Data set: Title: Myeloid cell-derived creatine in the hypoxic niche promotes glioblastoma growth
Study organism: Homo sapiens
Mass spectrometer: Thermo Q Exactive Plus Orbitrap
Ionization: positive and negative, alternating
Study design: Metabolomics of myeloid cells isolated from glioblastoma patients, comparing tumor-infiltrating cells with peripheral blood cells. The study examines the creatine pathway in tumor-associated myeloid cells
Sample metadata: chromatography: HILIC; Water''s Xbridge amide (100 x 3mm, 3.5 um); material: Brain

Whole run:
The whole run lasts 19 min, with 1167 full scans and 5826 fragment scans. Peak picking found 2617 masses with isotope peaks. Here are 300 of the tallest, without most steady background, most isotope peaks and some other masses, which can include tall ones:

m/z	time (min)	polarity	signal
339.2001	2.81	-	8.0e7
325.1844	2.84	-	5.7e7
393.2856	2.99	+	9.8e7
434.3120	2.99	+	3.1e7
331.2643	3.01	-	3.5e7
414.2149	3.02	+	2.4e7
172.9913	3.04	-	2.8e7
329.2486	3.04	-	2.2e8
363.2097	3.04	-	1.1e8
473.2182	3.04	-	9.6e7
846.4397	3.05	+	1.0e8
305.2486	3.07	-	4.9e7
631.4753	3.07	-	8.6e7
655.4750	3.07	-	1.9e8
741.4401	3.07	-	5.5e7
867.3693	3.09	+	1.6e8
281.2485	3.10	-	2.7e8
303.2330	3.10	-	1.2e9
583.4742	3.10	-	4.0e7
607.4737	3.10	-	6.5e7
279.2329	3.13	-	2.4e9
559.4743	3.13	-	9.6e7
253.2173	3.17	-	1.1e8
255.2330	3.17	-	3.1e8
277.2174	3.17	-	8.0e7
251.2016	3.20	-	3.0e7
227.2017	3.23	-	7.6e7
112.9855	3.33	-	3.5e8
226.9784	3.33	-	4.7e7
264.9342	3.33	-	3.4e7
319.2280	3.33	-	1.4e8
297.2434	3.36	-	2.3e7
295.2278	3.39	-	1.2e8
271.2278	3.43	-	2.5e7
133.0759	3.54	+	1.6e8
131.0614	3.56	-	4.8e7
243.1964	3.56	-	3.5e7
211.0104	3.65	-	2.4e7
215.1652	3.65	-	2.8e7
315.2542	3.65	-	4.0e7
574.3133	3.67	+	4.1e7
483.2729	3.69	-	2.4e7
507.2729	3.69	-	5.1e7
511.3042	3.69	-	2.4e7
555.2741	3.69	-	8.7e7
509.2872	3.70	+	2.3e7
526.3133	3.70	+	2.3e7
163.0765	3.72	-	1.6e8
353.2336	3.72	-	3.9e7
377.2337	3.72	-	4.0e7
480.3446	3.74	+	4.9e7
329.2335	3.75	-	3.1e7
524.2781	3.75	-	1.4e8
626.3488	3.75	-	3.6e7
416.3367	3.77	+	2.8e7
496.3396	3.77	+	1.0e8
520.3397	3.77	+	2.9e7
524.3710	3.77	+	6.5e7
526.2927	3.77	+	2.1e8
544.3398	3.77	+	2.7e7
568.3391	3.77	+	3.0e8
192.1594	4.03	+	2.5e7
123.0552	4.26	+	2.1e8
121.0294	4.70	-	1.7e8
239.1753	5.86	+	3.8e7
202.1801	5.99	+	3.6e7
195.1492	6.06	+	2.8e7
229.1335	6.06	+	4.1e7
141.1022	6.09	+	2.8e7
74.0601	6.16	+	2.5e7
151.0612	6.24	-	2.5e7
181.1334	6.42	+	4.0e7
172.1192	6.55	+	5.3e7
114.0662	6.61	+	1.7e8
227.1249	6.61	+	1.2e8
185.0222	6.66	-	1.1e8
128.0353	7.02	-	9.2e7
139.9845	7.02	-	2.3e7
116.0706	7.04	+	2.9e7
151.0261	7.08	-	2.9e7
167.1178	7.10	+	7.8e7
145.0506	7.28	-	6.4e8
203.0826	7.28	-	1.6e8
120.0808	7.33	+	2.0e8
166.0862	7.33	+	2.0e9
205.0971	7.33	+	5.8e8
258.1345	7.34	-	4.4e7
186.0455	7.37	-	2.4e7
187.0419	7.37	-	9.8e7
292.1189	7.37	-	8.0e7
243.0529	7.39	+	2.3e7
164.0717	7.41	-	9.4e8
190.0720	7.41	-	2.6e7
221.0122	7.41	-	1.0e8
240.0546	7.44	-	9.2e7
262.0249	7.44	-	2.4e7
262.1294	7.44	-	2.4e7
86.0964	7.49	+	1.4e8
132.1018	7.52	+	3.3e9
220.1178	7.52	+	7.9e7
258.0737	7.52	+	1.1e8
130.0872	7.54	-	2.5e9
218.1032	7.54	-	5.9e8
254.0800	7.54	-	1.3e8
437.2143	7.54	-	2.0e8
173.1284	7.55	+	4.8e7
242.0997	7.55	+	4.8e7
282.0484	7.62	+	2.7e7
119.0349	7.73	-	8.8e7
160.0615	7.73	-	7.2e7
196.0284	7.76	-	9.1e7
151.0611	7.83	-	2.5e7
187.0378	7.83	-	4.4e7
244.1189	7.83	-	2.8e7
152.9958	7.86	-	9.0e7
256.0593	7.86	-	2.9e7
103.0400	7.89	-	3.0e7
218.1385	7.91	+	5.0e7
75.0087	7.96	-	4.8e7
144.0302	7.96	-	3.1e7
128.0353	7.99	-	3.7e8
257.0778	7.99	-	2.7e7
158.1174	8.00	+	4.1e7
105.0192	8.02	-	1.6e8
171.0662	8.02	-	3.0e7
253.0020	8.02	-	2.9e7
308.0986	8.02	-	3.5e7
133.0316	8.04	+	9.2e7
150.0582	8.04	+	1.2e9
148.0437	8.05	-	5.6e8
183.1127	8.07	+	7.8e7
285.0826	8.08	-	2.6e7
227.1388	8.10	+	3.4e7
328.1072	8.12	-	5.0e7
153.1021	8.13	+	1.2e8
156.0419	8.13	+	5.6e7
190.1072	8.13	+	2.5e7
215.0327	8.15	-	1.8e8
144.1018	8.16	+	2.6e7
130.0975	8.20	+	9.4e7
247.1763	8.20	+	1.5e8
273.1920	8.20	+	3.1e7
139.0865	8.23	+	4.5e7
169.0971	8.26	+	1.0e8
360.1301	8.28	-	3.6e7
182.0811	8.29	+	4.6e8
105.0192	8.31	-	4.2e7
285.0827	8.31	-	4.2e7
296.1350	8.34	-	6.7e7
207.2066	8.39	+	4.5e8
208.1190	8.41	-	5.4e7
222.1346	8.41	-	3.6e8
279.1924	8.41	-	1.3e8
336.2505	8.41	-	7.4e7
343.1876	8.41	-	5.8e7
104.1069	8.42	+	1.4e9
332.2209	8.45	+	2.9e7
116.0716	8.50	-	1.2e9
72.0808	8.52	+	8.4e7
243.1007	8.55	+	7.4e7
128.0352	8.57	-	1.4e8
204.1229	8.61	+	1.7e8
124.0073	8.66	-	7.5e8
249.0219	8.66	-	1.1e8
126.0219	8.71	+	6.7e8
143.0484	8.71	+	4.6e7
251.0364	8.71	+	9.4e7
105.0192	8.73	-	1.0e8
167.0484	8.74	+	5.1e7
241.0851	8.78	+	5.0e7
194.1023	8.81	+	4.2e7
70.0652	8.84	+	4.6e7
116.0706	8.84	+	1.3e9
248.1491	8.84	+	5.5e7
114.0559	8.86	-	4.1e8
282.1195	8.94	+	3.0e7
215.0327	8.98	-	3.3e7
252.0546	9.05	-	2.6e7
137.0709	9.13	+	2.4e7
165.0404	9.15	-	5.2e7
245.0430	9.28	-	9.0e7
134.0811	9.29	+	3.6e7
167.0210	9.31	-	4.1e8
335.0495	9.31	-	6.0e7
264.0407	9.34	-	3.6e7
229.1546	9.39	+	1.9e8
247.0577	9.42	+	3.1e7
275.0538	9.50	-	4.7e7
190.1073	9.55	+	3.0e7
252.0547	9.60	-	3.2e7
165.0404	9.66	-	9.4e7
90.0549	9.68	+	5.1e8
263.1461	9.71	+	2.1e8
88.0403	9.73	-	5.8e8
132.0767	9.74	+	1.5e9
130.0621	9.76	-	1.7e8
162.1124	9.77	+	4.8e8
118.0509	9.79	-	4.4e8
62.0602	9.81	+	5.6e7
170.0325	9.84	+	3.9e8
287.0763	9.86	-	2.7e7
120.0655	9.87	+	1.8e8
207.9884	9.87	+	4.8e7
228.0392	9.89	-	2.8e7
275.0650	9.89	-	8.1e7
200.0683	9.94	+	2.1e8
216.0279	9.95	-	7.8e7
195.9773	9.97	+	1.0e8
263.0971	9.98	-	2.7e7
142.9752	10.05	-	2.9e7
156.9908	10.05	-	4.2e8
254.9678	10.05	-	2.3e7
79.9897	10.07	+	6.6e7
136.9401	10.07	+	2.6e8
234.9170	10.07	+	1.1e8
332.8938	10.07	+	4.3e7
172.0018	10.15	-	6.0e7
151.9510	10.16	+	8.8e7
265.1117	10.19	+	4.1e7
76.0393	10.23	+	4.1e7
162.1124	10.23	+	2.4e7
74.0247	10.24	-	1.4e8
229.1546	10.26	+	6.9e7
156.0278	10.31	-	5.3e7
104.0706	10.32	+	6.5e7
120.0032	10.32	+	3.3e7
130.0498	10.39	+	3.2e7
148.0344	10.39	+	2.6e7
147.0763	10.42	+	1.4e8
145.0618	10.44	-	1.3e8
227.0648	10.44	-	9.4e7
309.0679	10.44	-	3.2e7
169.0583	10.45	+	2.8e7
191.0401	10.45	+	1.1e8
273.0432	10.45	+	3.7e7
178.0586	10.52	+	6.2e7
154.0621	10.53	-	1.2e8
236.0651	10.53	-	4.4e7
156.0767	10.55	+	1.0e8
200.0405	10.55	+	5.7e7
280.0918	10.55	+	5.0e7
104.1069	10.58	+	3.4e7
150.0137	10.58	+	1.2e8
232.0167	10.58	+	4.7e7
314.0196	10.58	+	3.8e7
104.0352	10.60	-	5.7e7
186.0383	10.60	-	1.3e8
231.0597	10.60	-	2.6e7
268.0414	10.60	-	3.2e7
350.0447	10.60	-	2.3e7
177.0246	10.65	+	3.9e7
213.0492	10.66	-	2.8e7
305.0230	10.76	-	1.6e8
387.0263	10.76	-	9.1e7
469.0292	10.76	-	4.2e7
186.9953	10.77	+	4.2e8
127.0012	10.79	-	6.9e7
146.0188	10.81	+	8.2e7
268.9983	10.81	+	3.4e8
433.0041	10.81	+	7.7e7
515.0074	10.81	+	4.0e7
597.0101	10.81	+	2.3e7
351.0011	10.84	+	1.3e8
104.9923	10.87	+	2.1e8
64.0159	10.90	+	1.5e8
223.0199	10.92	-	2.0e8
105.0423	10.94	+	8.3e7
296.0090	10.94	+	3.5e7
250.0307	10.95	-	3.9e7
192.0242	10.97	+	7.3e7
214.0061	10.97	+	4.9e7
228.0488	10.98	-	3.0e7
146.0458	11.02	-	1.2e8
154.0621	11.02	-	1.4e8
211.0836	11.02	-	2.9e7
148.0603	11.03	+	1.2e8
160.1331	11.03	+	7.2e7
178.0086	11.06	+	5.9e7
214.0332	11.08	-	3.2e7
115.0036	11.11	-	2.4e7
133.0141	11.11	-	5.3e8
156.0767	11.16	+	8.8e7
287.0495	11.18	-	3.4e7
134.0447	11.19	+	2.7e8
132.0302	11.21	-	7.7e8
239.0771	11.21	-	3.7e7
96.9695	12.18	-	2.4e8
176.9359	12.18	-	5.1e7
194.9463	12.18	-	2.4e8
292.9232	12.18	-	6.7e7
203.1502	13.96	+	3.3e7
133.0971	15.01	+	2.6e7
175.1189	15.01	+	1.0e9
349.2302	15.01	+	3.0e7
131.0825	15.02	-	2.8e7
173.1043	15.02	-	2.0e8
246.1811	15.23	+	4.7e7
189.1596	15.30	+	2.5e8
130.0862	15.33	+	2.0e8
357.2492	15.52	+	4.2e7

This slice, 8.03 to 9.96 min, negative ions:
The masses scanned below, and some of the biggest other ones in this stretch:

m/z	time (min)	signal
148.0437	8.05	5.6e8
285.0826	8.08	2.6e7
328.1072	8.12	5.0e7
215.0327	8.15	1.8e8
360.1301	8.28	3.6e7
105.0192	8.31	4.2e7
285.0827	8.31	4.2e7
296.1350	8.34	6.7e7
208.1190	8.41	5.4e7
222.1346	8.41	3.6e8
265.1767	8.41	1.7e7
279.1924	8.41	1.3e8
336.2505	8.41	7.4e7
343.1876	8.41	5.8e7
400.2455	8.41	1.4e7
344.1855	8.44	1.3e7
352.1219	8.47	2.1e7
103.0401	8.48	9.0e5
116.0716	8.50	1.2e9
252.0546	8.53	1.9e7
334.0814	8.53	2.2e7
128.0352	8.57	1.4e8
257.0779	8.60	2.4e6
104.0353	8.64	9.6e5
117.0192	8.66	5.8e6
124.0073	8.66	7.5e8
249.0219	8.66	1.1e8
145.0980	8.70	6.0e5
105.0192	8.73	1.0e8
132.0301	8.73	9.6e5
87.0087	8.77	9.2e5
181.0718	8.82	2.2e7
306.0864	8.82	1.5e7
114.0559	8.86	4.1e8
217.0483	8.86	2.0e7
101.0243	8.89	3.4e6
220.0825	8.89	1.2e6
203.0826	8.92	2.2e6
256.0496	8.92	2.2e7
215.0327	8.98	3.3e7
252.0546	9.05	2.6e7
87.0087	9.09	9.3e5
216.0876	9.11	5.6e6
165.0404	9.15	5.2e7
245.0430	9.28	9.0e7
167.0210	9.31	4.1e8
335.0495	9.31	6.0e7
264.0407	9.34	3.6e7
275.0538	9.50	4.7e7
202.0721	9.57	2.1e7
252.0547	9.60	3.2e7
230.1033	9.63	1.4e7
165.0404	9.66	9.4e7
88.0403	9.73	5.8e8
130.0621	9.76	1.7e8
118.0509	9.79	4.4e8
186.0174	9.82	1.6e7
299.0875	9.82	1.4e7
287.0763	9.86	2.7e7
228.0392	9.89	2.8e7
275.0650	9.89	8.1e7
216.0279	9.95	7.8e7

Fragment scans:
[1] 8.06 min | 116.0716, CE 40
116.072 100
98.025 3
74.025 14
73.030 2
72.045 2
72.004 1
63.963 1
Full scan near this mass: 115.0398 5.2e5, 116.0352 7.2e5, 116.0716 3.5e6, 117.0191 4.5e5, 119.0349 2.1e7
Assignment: The ion is C5H10NO2-. Class: Carboxylic acids and derivatives.
Peak assignments:
- 72.045 C3H6NO-
- 73.030 C3H5O2-
- 74.025 C2H4NO2-
- 116.072 precursor

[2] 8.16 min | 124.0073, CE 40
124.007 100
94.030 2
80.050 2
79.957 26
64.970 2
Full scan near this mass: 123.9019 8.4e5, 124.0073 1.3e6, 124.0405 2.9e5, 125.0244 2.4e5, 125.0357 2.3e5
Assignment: Likely Taurine, NCCS(=O)(=O)O or a close isomer (C2H7NO3S, [M-H]-).
Candidates for C2H7NO3S [M-H]-, with the chance of each:
- Taurine, NCCS(=O)(=O)O: 43%
- dimethylsulfamic acid, CN(C)S(=O)(=O)O: 4%
- none of these: 53%
Peak assignments:
- 64.970 HO2S-
- 124.007 precursor

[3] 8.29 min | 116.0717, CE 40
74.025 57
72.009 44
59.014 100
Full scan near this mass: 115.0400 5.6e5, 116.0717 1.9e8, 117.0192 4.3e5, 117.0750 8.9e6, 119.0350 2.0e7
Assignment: The ion is C5H10NO2-.
Peak assignments:
- 59.014 C2H3O2-
- 72.009 C2H2NO2-
- 74.025 C2H4NO2-

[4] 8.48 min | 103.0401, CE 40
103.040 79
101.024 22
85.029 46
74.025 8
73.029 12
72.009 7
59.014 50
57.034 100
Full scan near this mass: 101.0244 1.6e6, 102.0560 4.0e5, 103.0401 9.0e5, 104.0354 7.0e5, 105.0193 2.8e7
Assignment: The ion is C4H7O3-.
Peak assignments:
- 57.034 C3H5O-
- 59.014 C2H3O2-
- 73.029 C3H5O2-
- 85.029 C4H5O2-
- 103.040 precursor

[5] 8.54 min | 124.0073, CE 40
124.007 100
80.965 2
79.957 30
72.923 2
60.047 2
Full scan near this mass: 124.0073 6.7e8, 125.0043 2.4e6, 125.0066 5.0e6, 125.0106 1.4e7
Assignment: C2H6NO3S-; most likely C2H7NO3S as [M-H]-. No structure assigned.
Candidates for C2H7NO3S [M-H]-, with the chance of each:
- Taurine, NCCS(=O)(=O)O: 48%
- dimethylsulfamic acid, CN(C)S(=O)(=O)O: 4%
- none of these: 48%
Peak assignments:
- 80.965 HO3S-
- 124.007 precursor

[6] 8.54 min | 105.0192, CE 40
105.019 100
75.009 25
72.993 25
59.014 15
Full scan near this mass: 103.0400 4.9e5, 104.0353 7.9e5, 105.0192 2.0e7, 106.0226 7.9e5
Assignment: The ion is C3H5O4-.
Peak assignments:
- 59.014 C2H3O2-
- 72.993 C2HO3-
- 75.009 C2H3O3-
- 105.019 precursor

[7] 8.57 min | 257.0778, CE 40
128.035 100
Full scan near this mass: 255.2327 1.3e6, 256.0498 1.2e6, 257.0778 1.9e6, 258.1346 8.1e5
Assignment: The ion is C10H13N2O6-.
Peak assignments:
- 128.035 C5H6NO3-

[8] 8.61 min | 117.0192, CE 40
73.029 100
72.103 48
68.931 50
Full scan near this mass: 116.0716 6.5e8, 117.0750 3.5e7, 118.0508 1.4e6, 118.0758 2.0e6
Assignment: The ion is C4H5O4-.
Peak assignments:
- 73.029 C3H5O2-

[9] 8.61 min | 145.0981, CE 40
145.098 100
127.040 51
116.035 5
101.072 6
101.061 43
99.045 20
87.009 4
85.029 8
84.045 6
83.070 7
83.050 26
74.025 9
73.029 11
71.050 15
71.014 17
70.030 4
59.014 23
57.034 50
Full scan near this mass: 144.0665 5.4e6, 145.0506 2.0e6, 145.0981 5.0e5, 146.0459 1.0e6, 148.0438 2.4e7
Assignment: The ion is C6H13N2O2-. The spectrum may be mixed.
Peak assignments:
- 57.034 C3H5O-
- 59.014 C2H3O2-
- 70.030 C3H4NO-
- 71.014 C3H3O2-
- 71.050 C4H7O-
- 73.029 C3H5O2-
- 74.025 C2H4NO2-
- 83.050 C5H7O-
- 84.045 C4H6NO-
- 85.029 C4H5O2-
- 99.045 C5H7O2-
- 101.061 C5H9O2-
- 101.072 C4H9N2O-
- 145.098 precursor

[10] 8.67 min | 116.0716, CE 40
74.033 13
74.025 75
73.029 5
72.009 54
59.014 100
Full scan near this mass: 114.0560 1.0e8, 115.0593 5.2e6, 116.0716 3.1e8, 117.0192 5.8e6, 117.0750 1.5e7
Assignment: The ion is C5H10NO2-.
Peak assignments:
- 59.014 C2H3O2-
- 72.009 C2H2NO2-
- 73.029 C3H5O2-
- 74.025 C2H4NO2-

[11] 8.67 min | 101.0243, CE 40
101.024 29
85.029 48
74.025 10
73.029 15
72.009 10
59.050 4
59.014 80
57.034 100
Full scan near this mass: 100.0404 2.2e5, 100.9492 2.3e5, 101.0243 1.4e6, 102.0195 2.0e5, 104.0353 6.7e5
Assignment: The ion is C4H5O3-.
Peak assignments:
- 57.034 C3H5O-
- 59.014 C2H3O2-
- 73.029 C3H5O2-
- 101.024 precursor

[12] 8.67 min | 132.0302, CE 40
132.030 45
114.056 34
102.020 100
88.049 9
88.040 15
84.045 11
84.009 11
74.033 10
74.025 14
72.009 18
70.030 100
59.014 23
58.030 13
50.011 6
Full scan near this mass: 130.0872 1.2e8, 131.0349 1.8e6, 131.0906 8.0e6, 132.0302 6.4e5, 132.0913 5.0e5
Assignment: The ion is C4H6NO4-.
Peak assignments:
- 58.030 C2H4NO-
- 59.014 C2H3O2-
- 70.030 C3H4NO-
- 72.009 C2H2NO2-
- 74.025 C2H4NO2-
- 84.009 C3H2NO2-
- 88.040 C3H6NO2-
- 102.020 C3H4NO3-
- 132.030 precursor

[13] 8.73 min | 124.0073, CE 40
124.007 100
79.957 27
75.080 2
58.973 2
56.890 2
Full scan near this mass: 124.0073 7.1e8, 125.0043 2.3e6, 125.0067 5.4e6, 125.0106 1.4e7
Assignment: C2H6NO3S-; most likely C2H7NO3S as [M-H]-. No structure assigned.
Candidates for C2H7NO3S [M-H]-, with the chance of each:
- Taurine, NCCS(=O)(=O)O: 48%
- dimethylsulfamic acid, CN(C)S(=O)(=O)O: 3%
- none of these: 49%

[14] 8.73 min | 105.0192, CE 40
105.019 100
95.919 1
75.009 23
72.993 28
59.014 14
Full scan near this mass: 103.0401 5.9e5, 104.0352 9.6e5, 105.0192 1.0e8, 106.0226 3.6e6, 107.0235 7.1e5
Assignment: The ion is C3H5O4-.
Peak assignments:
- 59.014 C2H3O2-
- 72.993 C2HO3-
- 75.009 C2H3O3-
- 105.019 precursor

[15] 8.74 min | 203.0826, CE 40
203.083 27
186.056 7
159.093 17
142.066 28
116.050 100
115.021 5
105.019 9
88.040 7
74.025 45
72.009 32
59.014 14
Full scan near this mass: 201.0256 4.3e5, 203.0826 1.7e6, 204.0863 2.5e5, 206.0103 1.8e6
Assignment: Level 2: Tryptophan | C11H12N2O2 | [M-H]- | NC(Cc1c[nH]c2ccccc12)C(=O)O. Belongs to Organoheterocyclic compounds / Indoles and derivatives.
Peak assignments:
- 72.009 C2H2NO2-
- 74.025 C2H4NO2- glycinate
- 116.050 C8H6N- (piece *c1c[nH]c2ccccc12)
- 142.066 C10H8N-
- 159.093 C10H11N2-
- 186.056 C11H8NO2-
- 203.083 precursor

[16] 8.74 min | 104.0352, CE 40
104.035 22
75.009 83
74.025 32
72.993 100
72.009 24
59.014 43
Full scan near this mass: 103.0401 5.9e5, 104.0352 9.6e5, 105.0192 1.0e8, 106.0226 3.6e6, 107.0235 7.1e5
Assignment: C3H6NO3-; most likely C3H7NO3 as [M-H]-. No structure assigned.
Peak assignments:
- 59.014 C2H3O2-
- 72.009 C2H2NO2-
- 72.993 C2HO3-
- 74.025 C2H4NO2-
- 75.009 C2H3O3-
- 104.035 precursor

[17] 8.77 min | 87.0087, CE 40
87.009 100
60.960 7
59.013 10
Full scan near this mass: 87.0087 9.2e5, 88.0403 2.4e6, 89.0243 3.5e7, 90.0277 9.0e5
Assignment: The ion is C3H3O3-. This ion alone may not settle the call.
Peak assignments:
- 59.013 C2H3O2-
- 87.009 precursor

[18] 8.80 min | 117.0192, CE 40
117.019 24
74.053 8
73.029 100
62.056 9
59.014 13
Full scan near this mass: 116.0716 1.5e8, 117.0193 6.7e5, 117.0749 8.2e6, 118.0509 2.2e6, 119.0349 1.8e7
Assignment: The ion is C4H5O4-.
Peak assignments:
- 59.014 C2H3O2-
- 73.029 C3H5O2-
- 117.019 precursor

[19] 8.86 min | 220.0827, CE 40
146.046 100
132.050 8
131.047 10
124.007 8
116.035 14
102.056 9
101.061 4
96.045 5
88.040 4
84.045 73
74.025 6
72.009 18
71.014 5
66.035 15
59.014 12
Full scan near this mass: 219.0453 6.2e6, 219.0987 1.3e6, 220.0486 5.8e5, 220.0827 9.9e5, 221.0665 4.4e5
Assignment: The ion is C8H14NO6-.
Peak assignments:
- 59.014 C2H3O2-
- 66.035 C4H4N-
- 71.014 C3H3O2-
- 72.009 C2H2NO2-
- 74.025 C2H4NO2-
- 84.045 C4H6NO-
- 88.040 C3H6NO2-
- 96.045 C5H6NO-
- 101.061 C5H9O2-
- 102.056 C4H8NO2-
- 116.035 C4H6NO3-
- 146.046 C5H8NO4-

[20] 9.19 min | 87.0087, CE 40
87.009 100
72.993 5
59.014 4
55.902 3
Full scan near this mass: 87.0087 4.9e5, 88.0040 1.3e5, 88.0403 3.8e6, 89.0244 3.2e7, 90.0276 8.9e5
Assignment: C3H3O3-; most likely C3H4O3 as [M-H]-. No structure assigned.
Candidates for C3H4O3 [M-H]-, with the chance of each:
- Pyruvic acid, CC(=O)C(=O)O: 41%
- 3-Oxopropanoic acid, O=CCC(=O)O: 8%
- 1,4-dioxaspiro[2.2]pentan-2-ol, OC1OC12CO2: 6%
- none of these: 45%
Peak assignments:
- 59.014 C2H3O2-
- 72.993 C2HO3-
- 87.009 precursor

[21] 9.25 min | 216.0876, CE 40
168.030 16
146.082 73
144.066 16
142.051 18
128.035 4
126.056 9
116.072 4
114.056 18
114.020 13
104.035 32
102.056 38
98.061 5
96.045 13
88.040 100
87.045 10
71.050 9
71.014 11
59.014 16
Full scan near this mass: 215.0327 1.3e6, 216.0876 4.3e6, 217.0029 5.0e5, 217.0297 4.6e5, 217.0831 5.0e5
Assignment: The ion is C9H14NO5-.
Peak assignments:
- 59.014 C2H3O2-
- 71.014 C3H3O2-
- 71.050 C4H7O-
- 87.045 C4H7O2-
- 88.040 C3H6NO2-
- 96.045 C5H6NO-
- 98.061 C5H8NO-
- 102.056 C4H8NO2-
- 104.035 C3H6NO3-
- 114.020 C4H4NO3-
- 114.056 C5H8NO2-
- 116.072 C5H10NO2-
- 126.056 C6H8NO2-
- 128.035 C5H6NO3-
- 142.051 C6H8NO3-
- 144.066 C6H10NO3-
- 146.082 C6H12NO3-
- 168.030 C7H6NO4-

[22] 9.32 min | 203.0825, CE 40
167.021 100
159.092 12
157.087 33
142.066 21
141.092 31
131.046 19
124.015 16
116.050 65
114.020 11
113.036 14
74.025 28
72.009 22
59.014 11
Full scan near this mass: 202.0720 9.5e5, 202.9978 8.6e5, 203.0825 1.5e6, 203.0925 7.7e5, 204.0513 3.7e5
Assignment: Ion formula probably C11H11N2O2-. The call may need more than this one scan. Much of the strong signal is not assigned to this ion. The spectrum may be mixed.

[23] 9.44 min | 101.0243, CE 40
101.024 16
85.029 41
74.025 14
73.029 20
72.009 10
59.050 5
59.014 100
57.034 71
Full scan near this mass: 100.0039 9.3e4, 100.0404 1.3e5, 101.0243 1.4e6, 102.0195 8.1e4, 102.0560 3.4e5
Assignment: The ion is C4H5O3-.
Peak assignments:
- 57.034 C3H5O-
- 59.014 C2H3O2-
- 73.029 C3H5O2-
- 101.024 precursor

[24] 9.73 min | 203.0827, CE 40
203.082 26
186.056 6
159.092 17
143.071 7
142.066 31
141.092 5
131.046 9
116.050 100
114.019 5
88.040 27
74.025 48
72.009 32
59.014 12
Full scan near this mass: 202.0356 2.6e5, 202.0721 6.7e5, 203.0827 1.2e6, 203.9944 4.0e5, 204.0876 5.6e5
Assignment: Formula C11H12N2O2, ion [M-H]-. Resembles Tryptophan (c12ccccc1[nH]cc2CC(N)C(=O)O) but not peak for peak; possibly an isomer.
Peak assignments:
- 72.009 C2H2NO2-
- 74.025 C2H4NO2-
- 116.050 C8H6N-
- 142.066 C10H8N-
- 159.092 C10H11N2-
- 186.056 C11H8NO2-
- 203.082 precursor

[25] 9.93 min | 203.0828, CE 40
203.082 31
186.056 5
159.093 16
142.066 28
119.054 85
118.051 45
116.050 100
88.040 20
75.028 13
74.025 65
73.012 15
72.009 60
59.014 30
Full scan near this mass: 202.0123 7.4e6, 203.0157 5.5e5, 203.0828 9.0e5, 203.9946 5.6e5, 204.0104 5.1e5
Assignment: C11H11N2O2-; most likely C11H12N2O2 as [M-H]-. No structure assigned.
Candidates for C11H12N2O2 [M-H]-, with the chance of each:
- Tryptophan, NC(Cc1c[nH]c2ccccc12)C(=O)O: 39%
- none of these: 61%
Peak assignments:
- 59.014 C2H3O2-
- 72.009 C2H2NO2-
- 74.025 C2H4NO2-
- 88.040 C3H6NO2-
- 116.050 C8H6N-
- 142.066 C10H8N-
- 159.093 C10H11N2-
- 186.056 C11H8NO2-
- 203.082 precursor

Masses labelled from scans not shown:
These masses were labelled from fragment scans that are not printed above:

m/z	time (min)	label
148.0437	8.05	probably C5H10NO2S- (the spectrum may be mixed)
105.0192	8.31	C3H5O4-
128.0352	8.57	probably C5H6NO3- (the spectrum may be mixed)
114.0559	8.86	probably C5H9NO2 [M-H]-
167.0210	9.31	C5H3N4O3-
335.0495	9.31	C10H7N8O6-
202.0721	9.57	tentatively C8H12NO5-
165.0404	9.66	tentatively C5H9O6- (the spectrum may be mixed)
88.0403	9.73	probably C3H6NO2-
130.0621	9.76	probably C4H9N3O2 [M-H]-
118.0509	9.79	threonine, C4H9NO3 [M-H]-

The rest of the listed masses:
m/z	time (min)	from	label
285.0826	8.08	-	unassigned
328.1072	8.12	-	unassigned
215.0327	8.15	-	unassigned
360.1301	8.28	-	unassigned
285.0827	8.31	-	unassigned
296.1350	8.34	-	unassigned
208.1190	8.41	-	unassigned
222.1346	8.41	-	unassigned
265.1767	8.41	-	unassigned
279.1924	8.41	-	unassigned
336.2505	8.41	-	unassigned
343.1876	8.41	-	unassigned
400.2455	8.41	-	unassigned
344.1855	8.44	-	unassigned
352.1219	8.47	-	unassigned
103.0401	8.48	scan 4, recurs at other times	C4H7O3- (perhaps background, or a peak's tail)
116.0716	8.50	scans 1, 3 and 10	C5H10NO2-
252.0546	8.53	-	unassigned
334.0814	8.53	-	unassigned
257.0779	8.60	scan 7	C10H13N2O6-
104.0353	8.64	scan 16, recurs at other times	probably C3H7NO3 [M-H]- (perhaps background, or a peak's tail)
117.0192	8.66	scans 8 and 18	C4H5O4-
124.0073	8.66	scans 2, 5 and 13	likely Taurine or an isomer, C2H7NO3S [M-H]-
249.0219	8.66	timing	probably [2M-H]- of the molecule that gives 124.0073 (likely Taurine or an isomer)
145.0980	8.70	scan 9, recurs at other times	C6H13N2O2- (the spectrum may be mixed) (perhaps background, or a peak's tail)
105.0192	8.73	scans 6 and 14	C3H5O4-
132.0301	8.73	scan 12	C4H6NO4-
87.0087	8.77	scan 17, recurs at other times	probably C3H3O3- (perhaps background, or a peak's tail)
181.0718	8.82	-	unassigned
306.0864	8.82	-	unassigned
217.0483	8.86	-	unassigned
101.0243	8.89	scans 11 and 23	C4H5O3-
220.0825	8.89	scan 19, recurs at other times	C8H14NO6- (perhaps background, or a peak's tail)
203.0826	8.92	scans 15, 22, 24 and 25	putatively Tryptophan, C11H12N2O2 [M-H]-
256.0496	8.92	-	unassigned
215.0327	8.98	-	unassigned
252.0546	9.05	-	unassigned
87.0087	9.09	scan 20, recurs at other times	probably C3H4O3 [M-H]- (perhaps background, or a peak's tail)
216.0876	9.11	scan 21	C9H14NO5-
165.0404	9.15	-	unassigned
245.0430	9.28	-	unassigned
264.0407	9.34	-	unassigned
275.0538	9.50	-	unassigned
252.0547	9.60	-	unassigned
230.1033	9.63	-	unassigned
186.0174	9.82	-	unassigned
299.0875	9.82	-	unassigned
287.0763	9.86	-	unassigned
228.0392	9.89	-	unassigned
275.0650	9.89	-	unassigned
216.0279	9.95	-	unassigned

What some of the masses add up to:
- At 8.66 min, 2 masses probably come from one molecule, likely Taurine or an isomer (C2H7NO3S): 124.0073 [M-H]- and 249.0219 [2M-H]-.